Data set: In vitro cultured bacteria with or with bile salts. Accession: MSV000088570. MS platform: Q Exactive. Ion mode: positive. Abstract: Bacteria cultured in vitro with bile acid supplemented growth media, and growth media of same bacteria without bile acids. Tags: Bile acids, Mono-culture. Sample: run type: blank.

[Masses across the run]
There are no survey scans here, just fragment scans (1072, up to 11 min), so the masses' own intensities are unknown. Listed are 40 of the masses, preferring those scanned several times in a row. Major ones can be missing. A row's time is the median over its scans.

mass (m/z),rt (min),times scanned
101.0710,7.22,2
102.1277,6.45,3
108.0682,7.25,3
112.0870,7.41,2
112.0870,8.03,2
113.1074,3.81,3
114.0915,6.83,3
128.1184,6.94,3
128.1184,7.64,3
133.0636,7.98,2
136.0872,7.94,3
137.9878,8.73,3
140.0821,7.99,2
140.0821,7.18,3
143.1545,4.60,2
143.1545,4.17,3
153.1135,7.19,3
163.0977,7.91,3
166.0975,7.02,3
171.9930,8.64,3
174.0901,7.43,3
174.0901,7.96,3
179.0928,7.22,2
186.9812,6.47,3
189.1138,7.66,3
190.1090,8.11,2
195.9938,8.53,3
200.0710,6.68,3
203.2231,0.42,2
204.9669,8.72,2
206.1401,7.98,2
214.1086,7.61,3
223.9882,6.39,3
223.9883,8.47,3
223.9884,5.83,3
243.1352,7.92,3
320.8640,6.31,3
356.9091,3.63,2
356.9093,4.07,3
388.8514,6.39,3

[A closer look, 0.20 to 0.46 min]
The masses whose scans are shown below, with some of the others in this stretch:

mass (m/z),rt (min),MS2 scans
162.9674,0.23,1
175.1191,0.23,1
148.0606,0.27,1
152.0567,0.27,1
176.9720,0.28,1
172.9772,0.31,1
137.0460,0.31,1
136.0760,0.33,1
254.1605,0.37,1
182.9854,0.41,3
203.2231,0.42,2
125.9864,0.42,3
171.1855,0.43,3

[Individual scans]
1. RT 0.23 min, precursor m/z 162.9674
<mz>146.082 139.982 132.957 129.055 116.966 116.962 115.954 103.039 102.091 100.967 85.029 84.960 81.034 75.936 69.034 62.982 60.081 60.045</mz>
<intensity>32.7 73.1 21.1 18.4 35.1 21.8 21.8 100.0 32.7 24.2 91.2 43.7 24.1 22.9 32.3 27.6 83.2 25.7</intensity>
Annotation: Likely inorganic or metal-containing ion. This scan alone may not settle the call.

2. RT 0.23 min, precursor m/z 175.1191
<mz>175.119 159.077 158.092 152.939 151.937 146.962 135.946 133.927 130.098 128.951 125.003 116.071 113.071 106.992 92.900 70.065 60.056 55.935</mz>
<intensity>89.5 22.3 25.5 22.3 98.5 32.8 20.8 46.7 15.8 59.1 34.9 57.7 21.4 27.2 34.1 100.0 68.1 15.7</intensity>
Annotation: Tentatively Arginine, NC(N)=NCCCC(N)C(=O)O or a related isomer (C6H14N4O2, [M+H]+). Some main peaks are unassigned, so the spectrum may be mixed.

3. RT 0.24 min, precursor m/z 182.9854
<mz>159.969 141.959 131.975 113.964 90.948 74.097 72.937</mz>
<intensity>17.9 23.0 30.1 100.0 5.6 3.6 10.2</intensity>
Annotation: Likely inorganic or metal-containing ion.

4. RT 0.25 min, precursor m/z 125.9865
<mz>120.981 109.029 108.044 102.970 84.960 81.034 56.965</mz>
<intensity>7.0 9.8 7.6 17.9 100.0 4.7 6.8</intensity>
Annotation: Probably not a sample metabolite as such: calcium adduct ion, CaC3H4NO2+.

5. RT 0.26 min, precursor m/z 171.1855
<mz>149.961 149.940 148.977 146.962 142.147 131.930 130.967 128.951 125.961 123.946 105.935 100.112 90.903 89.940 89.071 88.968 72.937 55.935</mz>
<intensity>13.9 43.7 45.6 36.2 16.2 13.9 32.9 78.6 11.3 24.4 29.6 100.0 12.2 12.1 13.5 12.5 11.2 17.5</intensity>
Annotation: C10H23N2+; most likely C10H22N2 as [M+H]+. No structure assigned. Some main peaks are unassigned, so the spectrum may be mixed.

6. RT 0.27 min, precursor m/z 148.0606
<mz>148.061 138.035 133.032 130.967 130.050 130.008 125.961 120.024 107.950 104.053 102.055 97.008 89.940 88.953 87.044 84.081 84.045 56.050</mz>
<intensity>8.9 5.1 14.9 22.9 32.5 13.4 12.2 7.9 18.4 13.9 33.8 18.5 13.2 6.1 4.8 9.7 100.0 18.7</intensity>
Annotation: C5H10NO4+; most likely C5H9NO4 as [M+H]+. No structure assigned. Class: Carboxylic acids and derivatives.
Peaks: 148.061 C5H10NO4+ precursor | 130.050 C5H8NO3+ | 102.055 C4H8NO2+ | 87.044 C4H7O2+ | 84.045 C4H6NO+ | 56.050 C3H6N+
Structure candidates for C5H9NO4 [M+H]+, most likely first: 34% glutamic acid, NC(CCC(=O)O)C(=O)O | 11% 4-Hydroxyglutamate semialdehyde, NC(CC(O)C=O)C(=O)O | 9% threo-beta-Methylaspartic acid, CC(C(=O)O)C(N)C(=O)O | 46% not listed

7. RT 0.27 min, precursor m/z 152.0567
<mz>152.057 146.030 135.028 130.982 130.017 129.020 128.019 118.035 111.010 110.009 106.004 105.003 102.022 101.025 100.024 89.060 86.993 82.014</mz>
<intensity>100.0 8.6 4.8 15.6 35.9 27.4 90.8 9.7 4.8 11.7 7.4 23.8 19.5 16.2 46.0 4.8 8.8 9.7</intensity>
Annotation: Composition C5H6N5O+; not identified further. Some main peaks are unassigned, so the spectrum may be mixed.

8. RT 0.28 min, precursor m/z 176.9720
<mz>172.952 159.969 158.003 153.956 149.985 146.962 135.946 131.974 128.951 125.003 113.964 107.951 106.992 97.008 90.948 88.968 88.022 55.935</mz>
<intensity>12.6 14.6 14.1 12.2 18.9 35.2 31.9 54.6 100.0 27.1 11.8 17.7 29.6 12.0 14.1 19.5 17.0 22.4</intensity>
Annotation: Likely inorganic or metal-containing ion.

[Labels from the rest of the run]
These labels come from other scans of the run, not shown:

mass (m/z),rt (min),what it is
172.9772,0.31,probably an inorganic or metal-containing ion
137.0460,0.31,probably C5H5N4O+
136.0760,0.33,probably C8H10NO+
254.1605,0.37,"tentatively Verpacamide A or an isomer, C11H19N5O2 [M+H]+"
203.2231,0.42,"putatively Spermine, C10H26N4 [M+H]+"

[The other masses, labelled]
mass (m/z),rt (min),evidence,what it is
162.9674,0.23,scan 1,probably an inorganic or metal-containing ion
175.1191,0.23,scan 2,"tentatively Arginine or an isomer, C6H14N4O2 [M+H]+ (the spectrum may be mixed)"
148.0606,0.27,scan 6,probably C5H9NO4 [M+H]+
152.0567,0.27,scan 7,probably C5H6N5O+ (the spectrum may be mixed)
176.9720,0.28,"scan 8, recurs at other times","probably an inorganic or metal-containing ion (perhaps background, or a peak's tail)"
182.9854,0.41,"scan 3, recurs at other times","probably an inorganic or metal-containing ion (perhaps background, or a peak's tail)"
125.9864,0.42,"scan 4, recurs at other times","probably a calcium adduct ion (perhaps background, or a peak's tail)"
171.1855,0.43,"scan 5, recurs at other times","probably C10H22N2 [M+H]+ (the spectrum may be mixed) (perhaps background, or a peak's tail)"